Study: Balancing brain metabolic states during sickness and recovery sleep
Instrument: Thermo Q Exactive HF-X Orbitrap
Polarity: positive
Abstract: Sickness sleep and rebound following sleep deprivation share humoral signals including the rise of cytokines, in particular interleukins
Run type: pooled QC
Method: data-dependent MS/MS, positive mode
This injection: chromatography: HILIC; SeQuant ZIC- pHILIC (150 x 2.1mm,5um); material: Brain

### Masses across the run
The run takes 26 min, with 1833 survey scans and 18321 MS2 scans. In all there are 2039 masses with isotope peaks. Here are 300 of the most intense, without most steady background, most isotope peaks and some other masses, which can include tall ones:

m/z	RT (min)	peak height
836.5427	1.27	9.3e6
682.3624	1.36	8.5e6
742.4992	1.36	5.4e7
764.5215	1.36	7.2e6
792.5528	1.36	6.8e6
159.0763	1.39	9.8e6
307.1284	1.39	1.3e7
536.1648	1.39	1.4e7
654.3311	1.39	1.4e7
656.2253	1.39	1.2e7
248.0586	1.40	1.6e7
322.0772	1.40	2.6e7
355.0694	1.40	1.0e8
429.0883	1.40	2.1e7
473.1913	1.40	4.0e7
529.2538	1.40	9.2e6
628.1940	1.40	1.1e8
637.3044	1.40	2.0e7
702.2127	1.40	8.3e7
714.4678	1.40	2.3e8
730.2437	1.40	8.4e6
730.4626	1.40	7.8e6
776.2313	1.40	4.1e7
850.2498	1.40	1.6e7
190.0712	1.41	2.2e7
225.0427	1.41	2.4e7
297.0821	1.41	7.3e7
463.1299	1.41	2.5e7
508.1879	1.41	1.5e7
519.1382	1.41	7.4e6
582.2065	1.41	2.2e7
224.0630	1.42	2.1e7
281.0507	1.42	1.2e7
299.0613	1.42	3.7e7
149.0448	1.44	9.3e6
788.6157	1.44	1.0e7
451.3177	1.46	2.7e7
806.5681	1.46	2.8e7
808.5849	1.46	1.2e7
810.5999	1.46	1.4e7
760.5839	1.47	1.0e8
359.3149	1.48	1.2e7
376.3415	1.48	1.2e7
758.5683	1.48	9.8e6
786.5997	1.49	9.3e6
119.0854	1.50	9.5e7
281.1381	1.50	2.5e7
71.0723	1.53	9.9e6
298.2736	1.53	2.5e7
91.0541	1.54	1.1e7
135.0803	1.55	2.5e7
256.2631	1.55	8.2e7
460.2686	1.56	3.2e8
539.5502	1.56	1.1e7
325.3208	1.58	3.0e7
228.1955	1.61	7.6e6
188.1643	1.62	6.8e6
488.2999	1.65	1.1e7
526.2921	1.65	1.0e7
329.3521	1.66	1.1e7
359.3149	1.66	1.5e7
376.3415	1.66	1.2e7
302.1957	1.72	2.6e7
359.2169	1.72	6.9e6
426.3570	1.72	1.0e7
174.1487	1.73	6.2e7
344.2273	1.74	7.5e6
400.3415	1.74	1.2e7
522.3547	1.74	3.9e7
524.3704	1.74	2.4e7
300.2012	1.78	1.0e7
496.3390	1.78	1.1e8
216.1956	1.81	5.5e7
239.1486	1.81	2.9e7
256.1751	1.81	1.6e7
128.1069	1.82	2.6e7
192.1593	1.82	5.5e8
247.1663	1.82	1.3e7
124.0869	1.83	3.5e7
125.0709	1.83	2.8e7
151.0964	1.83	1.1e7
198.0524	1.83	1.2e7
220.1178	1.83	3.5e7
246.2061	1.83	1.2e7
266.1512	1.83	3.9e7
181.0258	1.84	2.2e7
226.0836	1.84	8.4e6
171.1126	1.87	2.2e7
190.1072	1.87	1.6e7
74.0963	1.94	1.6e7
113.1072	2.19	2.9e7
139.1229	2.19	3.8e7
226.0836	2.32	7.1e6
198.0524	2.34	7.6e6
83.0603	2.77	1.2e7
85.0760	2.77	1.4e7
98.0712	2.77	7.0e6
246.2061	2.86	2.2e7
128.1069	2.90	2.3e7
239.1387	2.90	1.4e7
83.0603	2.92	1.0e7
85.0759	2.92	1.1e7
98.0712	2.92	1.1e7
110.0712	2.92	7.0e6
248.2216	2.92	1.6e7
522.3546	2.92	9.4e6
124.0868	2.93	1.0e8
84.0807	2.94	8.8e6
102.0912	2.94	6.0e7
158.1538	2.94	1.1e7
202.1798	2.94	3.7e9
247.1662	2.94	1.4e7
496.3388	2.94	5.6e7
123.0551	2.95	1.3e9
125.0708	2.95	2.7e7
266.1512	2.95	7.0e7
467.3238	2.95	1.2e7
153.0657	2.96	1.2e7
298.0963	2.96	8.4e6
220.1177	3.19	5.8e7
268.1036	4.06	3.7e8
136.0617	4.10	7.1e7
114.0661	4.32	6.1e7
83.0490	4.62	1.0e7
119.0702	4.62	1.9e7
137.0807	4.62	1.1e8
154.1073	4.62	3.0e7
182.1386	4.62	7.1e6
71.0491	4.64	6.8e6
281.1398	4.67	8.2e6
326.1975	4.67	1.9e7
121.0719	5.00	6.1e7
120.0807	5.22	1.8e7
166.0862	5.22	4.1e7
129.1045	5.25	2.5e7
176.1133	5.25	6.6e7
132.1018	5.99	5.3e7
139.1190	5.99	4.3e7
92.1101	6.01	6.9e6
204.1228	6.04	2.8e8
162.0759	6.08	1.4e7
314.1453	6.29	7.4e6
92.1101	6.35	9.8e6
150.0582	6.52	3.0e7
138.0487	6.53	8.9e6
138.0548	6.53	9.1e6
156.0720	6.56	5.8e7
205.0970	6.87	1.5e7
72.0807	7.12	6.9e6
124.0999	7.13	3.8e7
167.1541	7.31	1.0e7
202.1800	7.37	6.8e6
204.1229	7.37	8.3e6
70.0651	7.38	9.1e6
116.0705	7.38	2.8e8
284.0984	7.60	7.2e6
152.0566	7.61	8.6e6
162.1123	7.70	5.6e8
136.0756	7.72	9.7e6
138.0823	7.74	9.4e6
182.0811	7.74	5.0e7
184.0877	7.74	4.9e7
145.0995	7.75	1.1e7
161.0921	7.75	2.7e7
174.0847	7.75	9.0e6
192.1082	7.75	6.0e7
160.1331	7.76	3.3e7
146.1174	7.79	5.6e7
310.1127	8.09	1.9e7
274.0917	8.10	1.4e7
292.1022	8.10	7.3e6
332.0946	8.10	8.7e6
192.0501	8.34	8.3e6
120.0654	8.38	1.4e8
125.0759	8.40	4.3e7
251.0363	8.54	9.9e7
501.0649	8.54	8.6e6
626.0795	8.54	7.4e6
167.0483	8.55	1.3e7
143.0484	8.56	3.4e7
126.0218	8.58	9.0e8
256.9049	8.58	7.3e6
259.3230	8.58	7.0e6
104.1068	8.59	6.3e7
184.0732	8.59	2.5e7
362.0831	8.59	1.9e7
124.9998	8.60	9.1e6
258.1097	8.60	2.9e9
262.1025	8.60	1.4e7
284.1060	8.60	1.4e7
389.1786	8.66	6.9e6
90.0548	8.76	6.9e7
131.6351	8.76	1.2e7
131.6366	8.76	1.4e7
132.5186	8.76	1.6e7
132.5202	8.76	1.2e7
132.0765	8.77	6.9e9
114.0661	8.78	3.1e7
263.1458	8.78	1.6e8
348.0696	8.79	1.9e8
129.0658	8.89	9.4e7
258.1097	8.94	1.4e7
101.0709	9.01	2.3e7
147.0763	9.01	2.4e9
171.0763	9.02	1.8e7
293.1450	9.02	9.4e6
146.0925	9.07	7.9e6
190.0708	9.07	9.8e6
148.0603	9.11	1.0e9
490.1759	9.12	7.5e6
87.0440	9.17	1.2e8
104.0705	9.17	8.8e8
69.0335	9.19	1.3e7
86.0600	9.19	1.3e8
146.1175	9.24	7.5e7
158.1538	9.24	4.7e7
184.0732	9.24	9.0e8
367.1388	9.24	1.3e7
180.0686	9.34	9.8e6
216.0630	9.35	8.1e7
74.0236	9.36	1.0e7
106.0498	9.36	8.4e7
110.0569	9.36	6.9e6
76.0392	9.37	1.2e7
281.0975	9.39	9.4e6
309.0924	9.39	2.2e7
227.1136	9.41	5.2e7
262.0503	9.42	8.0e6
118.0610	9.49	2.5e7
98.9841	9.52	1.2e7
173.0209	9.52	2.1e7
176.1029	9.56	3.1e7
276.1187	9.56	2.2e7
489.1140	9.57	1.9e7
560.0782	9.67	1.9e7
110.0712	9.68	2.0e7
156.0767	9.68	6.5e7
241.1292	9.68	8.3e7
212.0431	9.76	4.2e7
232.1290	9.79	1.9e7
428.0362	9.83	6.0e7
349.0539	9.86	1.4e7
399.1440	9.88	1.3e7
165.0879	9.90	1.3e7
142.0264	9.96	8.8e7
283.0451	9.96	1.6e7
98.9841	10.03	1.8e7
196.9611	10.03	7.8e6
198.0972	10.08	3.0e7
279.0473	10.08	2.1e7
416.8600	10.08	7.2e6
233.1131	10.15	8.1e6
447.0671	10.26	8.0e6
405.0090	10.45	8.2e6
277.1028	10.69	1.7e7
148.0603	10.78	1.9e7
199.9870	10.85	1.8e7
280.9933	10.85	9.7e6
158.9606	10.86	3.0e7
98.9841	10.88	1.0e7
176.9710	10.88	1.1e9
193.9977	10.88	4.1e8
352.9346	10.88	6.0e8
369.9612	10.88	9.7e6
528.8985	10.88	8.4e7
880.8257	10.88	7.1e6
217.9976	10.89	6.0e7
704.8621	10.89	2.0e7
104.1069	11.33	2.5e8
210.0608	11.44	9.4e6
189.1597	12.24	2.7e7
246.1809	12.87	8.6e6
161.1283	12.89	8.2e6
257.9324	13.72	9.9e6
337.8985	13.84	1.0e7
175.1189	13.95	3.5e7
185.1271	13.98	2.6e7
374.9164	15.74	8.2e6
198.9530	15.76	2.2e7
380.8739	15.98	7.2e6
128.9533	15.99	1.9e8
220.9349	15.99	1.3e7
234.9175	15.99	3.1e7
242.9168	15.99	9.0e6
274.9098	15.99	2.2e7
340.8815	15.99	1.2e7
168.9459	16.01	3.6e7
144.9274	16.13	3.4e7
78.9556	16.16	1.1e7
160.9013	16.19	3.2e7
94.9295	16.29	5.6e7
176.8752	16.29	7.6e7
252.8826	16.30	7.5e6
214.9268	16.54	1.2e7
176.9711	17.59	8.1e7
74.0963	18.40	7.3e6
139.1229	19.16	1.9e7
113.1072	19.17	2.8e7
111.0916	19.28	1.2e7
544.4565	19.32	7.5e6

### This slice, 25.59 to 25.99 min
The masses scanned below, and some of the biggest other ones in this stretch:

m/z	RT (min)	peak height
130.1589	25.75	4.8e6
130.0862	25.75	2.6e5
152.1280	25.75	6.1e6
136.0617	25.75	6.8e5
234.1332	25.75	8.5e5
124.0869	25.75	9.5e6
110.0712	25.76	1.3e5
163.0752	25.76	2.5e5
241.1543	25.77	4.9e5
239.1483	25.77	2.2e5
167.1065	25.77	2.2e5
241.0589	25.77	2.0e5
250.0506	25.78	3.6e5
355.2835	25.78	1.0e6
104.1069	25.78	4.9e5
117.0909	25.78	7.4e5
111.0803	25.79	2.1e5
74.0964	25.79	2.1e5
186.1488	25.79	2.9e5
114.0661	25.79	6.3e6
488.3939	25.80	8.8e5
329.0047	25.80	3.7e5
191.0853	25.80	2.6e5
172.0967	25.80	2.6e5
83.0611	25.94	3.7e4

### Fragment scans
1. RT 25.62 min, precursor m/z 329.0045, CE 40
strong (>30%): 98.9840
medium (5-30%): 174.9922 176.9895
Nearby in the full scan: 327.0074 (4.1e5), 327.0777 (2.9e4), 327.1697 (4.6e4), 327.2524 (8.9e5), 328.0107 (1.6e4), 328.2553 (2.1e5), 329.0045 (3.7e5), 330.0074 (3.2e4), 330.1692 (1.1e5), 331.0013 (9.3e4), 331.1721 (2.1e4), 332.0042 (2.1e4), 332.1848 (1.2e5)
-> Candidate ion formulas, none certain: C6H11N4O8P2+ 0.77. Top candidate: [M+H]+ of C6H10N4O8P2. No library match.

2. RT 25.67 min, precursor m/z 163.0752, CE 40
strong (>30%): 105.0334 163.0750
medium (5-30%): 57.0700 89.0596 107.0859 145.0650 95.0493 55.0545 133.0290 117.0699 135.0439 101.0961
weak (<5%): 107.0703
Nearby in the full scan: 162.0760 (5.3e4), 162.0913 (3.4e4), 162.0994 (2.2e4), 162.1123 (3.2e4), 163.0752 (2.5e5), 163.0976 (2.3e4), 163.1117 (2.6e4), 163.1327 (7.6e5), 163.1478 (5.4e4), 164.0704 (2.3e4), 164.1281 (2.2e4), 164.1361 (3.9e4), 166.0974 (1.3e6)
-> Ion formula C10H11O2+; adduct and structure open. Confidence 1.00.
Possible structures for C10H10O2 [M+H]+ (probability):
Benzoylacetone, CC(=O)CC(=O)c1ccccc1: 0.28
Allyl benzoate, C=CCOC(=O)c1ccccc1: 0.10
none of these: 0.62
Fragment ions:
55.0545: C4H7+
95.0493: C6H7O+ (loss of C4H4O)
105.0334: C7H5O+ (loss of C3H6O)
107.0859: C8H11+ (loss of C2O2)
117.0699: C9H9+ (loss of CH2O2)
133.0290: C8H5O2+ (loss of C2H6)
135.0439: C8H7O2+ (loss of C2H4)
145.0650: C10H9O+ (loss of H2O)
163.0750: C10H11O2+ precursor

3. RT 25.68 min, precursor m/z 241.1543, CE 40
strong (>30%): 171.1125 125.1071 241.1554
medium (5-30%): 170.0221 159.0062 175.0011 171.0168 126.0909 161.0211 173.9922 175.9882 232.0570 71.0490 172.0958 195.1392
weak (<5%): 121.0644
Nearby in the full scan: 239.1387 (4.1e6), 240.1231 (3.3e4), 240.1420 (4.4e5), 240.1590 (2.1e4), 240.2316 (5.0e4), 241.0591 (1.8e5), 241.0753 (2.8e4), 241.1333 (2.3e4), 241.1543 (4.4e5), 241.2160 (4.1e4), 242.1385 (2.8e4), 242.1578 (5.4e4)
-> Tentative composition C12H21N2O3+. Confidence 0.59.
Fragment ions:
71.0490: C4H7O+
121.0644: C8H9O+
125.1071: C7H13N2+
126.0909: C7H12NO+
171.1125: C8H15N2O2+ (loss of C4H6O)
172.0958: C8H14NO3+ (loss of C4H7N)
241.1554: C12H21N2O3+ precursor

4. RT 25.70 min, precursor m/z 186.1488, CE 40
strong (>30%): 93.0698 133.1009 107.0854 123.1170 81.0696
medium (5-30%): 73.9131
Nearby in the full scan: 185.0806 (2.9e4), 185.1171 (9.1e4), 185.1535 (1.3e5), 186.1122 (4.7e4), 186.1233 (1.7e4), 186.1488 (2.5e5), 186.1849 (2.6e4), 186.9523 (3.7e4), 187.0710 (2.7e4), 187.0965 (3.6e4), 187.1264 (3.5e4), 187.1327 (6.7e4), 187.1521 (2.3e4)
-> Ion formula C10H20NO2+; adduct and structure open. Confidence 1.00.
Fragment ions:
81.0696: C6H9+
93.0698: C7H9+
107.0854: C8H11+
123.1170: C9H15+ (loss of CH5NO2)
133.1009: C10H13+ (loss of 2 H2O + NH3)

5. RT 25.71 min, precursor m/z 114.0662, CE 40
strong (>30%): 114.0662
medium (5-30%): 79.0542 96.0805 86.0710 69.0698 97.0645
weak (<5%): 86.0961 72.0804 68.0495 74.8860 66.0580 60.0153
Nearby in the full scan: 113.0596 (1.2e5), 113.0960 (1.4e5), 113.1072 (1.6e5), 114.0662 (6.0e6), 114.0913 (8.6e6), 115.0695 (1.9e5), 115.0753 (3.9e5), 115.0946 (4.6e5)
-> Tentative composition C4H8N3O+. This spectrum alone may not be enough to confirm it. The spectrum may be mixed.

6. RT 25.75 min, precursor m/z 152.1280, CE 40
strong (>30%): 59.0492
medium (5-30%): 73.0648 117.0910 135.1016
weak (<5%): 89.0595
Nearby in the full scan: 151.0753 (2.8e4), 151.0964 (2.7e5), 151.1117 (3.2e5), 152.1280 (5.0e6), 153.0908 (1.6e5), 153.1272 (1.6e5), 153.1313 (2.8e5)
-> Ion C6H18NO3+, likely [M+NH4]+ of C6H14O3; structure open. Confidence 0.98.
Fragment ions:
59.0492: C3H7O+
73.0648: C4H9O+
89.0595: C4H9O2+
117.0910: C6H13O2+ (loss of H2O + NH3)
135.1016: C6H15O3+ (loss of NH3)

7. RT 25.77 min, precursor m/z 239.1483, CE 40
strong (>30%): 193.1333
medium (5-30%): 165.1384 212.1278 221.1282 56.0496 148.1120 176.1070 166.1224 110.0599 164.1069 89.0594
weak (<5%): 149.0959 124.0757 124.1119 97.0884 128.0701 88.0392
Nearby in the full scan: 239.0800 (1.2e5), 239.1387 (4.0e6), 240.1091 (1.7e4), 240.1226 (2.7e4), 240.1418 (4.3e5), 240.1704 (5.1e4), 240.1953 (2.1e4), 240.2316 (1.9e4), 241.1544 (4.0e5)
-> By mass alone: 166.1224 C10H16NO+, 165.1384 C10H17N2+, 164.1069 C10H14NO+, 110.0599 C6H8NO+, 89.0594 C4H9O2+, 56.0496 C3H6N+. No formula scored well. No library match. The spectrum may be mixed.

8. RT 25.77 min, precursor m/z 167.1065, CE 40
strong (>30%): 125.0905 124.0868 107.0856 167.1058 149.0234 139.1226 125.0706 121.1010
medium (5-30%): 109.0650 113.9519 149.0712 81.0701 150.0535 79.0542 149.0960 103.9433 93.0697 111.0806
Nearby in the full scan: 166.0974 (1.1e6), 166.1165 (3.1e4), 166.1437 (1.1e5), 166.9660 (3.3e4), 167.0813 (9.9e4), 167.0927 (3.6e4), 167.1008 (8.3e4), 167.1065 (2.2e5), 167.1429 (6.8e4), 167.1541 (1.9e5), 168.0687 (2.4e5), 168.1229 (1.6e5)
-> Ion formula C10H15O2+; adduct and structure open. The spectrum may be mixed.

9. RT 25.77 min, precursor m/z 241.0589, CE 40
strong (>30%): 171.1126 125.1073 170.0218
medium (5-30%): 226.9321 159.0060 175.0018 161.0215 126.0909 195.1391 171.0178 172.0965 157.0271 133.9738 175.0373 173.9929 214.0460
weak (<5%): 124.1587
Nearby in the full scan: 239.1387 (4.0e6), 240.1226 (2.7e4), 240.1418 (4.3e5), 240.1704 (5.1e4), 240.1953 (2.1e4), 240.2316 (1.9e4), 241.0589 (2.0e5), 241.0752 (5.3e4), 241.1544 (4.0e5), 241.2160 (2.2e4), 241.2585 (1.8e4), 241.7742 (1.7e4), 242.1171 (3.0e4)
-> No formula scored well. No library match. The spectrum may be mixed.

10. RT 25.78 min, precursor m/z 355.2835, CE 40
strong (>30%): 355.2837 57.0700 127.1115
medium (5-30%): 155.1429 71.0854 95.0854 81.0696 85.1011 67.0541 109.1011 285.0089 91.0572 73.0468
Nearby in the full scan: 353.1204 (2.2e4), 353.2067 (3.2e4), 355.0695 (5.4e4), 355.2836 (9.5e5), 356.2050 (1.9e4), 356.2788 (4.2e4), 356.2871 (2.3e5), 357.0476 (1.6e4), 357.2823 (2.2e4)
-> Ion formula C21H39O4+; adduct and structure open. May be an in-source fragment. Confidence 0.98.
Fragment ions:
57.0700: C4H9+
67.0541: C5H7+
71.0854: C5H11+
81.0696: C6H9+
85.1011: C6H13+
95.0854: C7H11+
109.1011: C8H13+
127.1115: C8H15O+
155.1429: C10H19O+
355.2837: C21H39O4+ precursor

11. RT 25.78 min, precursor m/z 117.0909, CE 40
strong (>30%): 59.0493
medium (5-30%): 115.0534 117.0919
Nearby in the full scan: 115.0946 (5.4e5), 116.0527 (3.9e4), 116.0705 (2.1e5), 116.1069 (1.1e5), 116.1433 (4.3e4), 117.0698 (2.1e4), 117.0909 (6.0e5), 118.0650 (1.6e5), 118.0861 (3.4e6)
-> Ion formula C6H13O2+; adduct and structure open. Confidence 1.00.
Fragment ions:
59.0493: C3H7O+ (loss of C3H6O)
117.0919: C6H13O2+ precursor

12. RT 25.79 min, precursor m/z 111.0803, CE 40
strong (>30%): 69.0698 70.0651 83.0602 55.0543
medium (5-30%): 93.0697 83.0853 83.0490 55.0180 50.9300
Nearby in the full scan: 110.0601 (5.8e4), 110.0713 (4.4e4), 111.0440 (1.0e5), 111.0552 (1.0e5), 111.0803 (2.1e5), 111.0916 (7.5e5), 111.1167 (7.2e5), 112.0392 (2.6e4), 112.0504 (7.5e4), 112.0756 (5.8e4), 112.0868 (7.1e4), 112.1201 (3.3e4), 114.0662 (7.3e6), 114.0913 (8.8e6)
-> Neutral losses: C2H2O to 69.0698. By mass alone: 93.0697 C7H9+, 83.0853 C6H11+, 83.0602 C4H7N2+, 83.0490 C5H7O+, 70.0651 C4H8N+, 69.0698 C5H9+, 55.0543 C4H7+, 55.0180 C3H3O+. No formula scored well. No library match. The spectrum may be mixed.

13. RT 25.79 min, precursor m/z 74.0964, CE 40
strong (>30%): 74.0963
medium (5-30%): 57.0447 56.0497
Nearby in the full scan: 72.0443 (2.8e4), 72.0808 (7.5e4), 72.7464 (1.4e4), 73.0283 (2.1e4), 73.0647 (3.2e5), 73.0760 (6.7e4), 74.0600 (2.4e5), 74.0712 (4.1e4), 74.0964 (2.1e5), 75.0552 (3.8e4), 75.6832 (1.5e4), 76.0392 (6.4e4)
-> Tentative composition C4H12N+. The spectrum may be mixed.

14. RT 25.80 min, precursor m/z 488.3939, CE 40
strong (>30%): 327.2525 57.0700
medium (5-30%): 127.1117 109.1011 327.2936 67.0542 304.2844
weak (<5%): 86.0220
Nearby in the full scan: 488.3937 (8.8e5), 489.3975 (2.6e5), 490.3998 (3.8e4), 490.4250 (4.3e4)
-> Ion formula C27H54NO6+; adduct and structure open. Confidence 1.00. Likely class: Glycerolipids.
Fragment ions:
57.0700: C4H9+
67.0542: C5H7+
109.1011: C8H13+
127.1117: C8H15O+
304.2844: C17H38NO3+
327.2525: C19H35O4+

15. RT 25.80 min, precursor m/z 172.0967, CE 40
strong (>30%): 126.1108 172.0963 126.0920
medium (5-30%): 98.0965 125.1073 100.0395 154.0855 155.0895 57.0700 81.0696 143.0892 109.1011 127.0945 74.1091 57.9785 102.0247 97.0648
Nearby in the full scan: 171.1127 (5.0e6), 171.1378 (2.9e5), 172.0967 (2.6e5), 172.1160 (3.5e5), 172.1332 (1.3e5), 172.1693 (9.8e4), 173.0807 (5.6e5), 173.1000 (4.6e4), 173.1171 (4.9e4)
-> Ion formula C8H14NO3+; adduct and structure open. The spectrum may be mixed.

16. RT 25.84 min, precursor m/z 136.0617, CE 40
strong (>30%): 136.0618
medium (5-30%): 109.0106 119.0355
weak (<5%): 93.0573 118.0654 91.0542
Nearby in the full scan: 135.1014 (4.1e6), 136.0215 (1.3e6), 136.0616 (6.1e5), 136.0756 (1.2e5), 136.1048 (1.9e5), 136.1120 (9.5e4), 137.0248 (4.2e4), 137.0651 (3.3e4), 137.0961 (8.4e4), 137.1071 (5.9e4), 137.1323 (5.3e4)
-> Ion formula C5H6N5+; adduct and structure open. The spectrum may be mixed.

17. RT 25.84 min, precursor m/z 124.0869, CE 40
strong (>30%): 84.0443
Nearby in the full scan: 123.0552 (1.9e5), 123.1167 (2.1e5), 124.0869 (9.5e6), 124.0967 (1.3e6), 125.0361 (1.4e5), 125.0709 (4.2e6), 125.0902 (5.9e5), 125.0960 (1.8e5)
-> Tentative composition C6H10N3+. Much of the strong signal is not assigned to this ion.

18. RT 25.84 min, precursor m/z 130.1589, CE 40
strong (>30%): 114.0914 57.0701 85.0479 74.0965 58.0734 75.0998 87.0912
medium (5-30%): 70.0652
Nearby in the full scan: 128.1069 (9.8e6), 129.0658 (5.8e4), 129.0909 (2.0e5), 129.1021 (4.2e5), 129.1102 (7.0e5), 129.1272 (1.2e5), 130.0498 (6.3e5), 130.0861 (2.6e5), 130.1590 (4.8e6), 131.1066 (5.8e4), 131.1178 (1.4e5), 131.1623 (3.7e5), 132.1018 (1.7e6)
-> Ion formula C8H20N+; adduct and structure open. Much of the strong signal is not assigned to this ion.

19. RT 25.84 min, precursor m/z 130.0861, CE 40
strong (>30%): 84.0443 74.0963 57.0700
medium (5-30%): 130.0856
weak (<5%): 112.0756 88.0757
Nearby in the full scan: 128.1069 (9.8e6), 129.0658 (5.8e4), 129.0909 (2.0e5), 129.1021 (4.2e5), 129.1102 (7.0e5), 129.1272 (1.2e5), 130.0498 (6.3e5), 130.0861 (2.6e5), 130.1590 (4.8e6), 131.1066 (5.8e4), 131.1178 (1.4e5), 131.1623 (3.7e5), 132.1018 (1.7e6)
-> Ion C6H12NO2+, likely [M+H]+ of C6H11NO2; structure open. Confidence 0.86. The spectrum may be mixed.
Fragment ions:
57.0700: C4H9+ (loss of C2H3NO2)
74.0963: C4H12N+ (loss of C2O2)
84.0443: C4H6NO+ (loss of C2H6O)
88.0757: C4H10NO+ (loss of C2H2O)
112.0756: C6H10NO+ (loss of H2O)
130.0856: C6H12NO2+ precursor

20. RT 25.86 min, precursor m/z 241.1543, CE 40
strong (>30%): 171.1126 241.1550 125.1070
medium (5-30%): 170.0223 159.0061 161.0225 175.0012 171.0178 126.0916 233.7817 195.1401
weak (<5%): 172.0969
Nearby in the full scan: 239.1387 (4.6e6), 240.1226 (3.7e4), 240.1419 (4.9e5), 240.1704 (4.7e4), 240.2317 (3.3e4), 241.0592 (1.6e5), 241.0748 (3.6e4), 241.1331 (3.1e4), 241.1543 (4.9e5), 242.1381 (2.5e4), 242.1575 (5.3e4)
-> Tentative composition C12H21N2O3+. This ion alone may not settle the call. Confidence 0.83.
Fragment ions:
125.1070: C7H13N2+
126.0916: C7H12NO+
171.1126: C8H15N2O2+ (loss of C4H6O)
172.0969: C8H14NO3+ (loss of C4H7N)
241.1550: C12H21N2O3+ precursor

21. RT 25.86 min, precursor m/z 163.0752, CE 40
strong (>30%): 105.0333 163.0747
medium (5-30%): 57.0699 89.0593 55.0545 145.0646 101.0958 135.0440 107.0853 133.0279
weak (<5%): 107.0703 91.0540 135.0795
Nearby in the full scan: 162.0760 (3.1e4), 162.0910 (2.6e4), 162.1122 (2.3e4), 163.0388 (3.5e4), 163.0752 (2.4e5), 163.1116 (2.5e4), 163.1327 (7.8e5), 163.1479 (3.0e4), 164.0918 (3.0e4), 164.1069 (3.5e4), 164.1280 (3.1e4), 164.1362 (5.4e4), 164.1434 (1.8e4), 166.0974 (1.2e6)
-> Ion formula C10H11O2+; adduct and structure open. Confidence 1.00.
Possible structures for C10H10O2 [M+H]+ (probability):
Benzoylacetone, CC(=O)CC(=O)c1ccccc1: 0.28
Allyl benzoate, C=CCOC(=O)c1ccccc1: 0.10
none of these: 0.62
Fragment ions:
55.0545: C4H7+
91.0540: C7H7+ (loss of C3H4O2)
105.0333: C7H5O+ (loss of C3H6O)
107.0853: C8H11+ (loss of C2O2)
133.0279: C8H5O2+ (loss of C2H6)
135.0440: C8H7O2+ (loss of C2H4)
135.0795: C9H11O+ (loss of CO)
145.0646: C10H9O+ (loss of H2O)
163.0747: C10H11O2+ precursor

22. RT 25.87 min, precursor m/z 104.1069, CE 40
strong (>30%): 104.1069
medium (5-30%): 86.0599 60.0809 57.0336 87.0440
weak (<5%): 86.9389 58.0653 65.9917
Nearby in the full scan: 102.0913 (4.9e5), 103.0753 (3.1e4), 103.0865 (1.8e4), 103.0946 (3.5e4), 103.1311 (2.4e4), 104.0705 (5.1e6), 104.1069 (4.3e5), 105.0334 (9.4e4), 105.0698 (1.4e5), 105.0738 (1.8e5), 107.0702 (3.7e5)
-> Ion formula C5H14NO+; adduct and structure open. The spectrum may be mixed.

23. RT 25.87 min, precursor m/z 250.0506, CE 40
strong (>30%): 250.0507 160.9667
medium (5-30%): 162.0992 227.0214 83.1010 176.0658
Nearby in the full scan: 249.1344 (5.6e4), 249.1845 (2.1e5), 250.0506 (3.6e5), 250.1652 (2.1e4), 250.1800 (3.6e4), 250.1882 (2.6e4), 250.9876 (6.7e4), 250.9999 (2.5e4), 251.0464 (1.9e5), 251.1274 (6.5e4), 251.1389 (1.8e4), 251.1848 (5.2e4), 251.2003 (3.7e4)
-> Ion formula C7H17KNO4S+; adduct and structure open. This ion alone may not settle the call. Confidence 0.91.
Fragment ions:
160.9667: C3H6KO3S+ (loss of C4H11NO)
250.0507: C7H17KNO4S+ precursor

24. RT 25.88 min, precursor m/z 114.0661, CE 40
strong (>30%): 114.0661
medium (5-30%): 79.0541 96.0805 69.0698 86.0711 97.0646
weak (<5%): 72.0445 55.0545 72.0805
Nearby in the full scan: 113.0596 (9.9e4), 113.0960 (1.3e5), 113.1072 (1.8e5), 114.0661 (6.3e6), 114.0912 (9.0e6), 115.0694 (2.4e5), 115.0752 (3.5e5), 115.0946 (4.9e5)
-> Tentative composition C4H8N3O+. This spectrum alone may not be enough to confirm it. The spectrum may be mixed.

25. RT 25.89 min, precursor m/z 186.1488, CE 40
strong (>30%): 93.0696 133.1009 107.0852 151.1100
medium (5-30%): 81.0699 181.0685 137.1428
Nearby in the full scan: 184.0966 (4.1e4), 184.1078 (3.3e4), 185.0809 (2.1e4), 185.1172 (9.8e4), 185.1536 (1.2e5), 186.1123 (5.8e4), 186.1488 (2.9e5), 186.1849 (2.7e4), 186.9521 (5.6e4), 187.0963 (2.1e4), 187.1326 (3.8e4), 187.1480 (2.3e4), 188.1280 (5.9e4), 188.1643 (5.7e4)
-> Ion formula C10H20NO2+; adduct and structure open. Confidence 1.00.
Fragment ions:
81.0699: C6H9+
93.0696: C7H9+
107.0852: C8H11+
133.1009: C10H13+ (loss of 2 H2O + NH3)

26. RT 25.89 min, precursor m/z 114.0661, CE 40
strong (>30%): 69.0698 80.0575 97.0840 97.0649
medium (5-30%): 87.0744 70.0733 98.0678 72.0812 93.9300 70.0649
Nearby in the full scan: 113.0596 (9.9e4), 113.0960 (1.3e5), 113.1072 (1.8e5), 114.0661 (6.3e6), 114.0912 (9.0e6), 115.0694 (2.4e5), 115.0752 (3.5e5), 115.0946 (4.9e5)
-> By mass alone: 97.0649 C6H9O+, 70.0649 C4H8N+, 69.0698 C5H9+. No formula scored well. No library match. The spectrum may be mixed.

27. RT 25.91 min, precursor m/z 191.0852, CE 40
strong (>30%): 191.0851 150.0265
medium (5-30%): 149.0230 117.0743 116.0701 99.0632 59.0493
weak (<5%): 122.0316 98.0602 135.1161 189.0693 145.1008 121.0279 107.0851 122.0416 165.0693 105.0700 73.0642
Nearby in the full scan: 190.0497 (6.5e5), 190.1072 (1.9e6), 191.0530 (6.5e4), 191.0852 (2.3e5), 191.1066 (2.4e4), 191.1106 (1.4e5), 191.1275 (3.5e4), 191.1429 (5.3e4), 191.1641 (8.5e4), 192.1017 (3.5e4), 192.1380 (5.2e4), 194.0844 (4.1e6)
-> By mass alone: 116.0701 C5H10NO2+, 98.0602 C5H8NO+, 73.0642 C4H9O+, 59.0493 C3H7O+. No formula scored well. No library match. The spectrum may be mixed.

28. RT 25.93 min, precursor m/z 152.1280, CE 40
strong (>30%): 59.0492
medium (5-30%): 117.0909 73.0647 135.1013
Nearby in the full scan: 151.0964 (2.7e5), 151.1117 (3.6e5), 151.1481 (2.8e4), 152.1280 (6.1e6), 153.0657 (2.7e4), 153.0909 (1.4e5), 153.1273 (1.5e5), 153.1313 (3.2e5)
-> Ion C6H18NO3+, likely [M+NH4]+ of C6H14O3; structure open. Confidence 0.98.
Fragment ions:
59.0492: C3H7O+
73.0647: C4H9O+
117.0909: C6H13O2+ (loss of H2O + NH3)
135.1013: C6H15O3+ (loss of NH3)

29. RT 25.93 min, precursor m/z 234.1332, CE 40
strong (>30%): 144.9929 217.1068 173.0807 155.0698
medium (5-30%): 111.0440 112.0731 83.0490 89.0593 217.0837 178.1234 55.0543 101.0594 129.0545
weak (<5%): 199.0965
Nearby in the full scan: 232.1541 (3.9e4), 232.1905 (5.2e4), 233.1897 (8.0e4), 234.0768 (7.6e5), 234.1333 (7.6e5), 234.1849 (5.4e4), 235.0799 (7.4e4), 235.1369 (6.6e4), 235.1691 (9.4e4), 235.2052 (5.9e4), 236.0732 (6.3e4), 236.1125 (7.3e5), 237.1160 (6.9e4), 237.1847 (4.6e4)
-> Ion formula C10H20NO5+; adduct and structure open. Confidence 1.00. The spectrum may be mixed.
Fragment ions:
55.0543: C4H7+
83.0490: C5H7O+
89.0593: C4H9O2+
101.0594: C5H9O2+
111.0440: C6H7O2+
129.0545: C6H9O3+
155.0698: C8H11O3+
173.0807: C8H13O4+ (loss of C2H7NO)
199.0965: C10H15O4+ (loss of H2O + NH3)
217.1068: C10H17O5+ (loss of NH3)

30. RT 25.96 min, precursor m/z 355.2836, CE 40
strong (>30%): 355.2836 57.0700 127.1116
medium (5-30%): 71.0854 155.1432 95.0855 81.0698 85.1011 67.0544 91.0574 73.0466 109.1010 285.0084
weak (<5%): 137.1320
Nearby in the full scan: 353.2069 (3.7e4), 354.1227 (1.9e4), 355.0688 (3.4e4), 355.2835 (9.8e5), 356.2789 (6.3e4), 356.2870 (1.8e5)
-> Ion formula C21H39O4+; adduct and structure open. May be an in-source fragment. Confidence 0.98.
Fragment ions:
57.0700: C4H9+
67.0544: C5H7+
71.0854: C5H11+
81.0698: C6H9+
85.1011: C6H13+
95.0855: C7H11+
109.1010: C8H13+
127.1116: C8H15O+
137.1320: C10H17+
155.1432: C10H19O+
355.2836: C21H39O4+ precursor

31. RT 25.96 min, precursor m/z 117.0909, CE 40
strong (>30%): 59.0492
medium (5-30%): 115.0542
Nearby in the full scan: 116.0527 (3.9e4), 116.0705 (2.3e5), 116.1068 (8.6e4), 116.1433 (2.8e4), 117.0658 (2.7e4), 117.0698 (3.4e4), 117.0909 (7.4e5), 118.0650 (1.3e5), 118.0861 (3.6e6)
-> Ion formula C6H13O2+; adduct and structure open. Confidence 1.00.
Fragment ions:
59.0492: C3H7O+ (loss of C3H6O)

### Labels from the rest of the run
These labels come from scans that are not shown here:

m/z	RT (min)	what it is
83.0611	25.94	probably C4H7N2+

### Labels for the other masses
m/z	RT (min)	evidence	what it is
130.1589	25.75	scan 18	probably C8H20N+ (the spectrum may be mixed)
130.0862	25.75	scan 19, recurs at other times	probably C6H11NO2 [M+H]+ (the spectrum may be mixed) (perhaps background, or a peak's tail)
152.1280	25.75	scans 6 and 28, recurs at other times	probably C6H14O3 [M+NH4]+ (perhaps background, or a peak's tail)
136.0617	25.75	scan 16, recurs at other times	probably C5H6N5+ (the spectrum may be mixed) (perhaps background, or a peak's tail)
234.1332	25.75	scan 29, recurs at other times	C10H20NO5+ (the spectrum may be mixed) (perhaps background, or a peak's tail)
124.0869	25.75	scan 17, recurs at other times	tentatively C6H10N3+ (the spectrum may be mixed) (perhaps background, or a peak's tail)
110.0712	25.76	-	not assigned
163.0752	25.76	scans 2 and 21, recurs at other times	C10H11O2+ (perhaps background, or a peak's tail)
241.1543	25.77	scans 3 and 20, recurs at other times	tentatively C12H21N2O3+ (perhaps background, or a peak's tail)
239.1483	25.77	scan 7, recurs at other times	not assigned (perhaps background, or a peak's tail)
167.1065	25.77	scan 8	probably C10H15O2+ (the spectrum may be mixed)
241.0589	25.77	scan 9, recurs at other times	not assigned (perhaps background, or a peak's tail)
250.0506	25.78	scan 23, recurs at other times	probably C7H17KNO4S+ (perhaps background, or a peak's tail)
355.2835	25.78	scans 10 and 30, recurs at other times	C21H39O4+ (perhaps background, or a peak's tail)
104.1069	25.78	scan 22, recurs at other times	probably C5H14NO+ (the spectrum may be mixed) (perhaps background, or a peak's tail)
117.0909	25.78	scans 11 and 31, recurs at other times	C6H13O2+ (perhaps background, or a peak's tail)
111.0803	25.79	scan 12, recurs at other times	not assigned (perhaps background, or a peak's tail)
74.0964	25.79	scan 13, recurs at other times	tentatively C4H12N+ (the spectrum may be mixed) (perhaps background, or a peak's tail)
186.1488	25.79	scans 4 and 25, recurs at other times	C10H20NO2+ (perhaps background, or a peak's tail)
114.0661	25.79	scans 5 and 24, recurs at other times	tentatively C4H8N3O+ (the spectrum may be mixed) (perhaps background, or a peak's tail)
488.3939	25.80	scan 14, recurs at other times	C27H54NO6+ (perhaps background, or a peak's tail)
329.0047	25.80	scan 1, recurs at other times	not assigned (perhaps background, or a peak's tail)
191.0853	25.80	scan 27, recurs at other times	not assigned (perhaps background, or a peak's tail)
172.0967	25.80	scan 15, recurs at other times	probably C8H14NO3+ (the spectrum may be mixed) (perhaps background, or a peak's tail)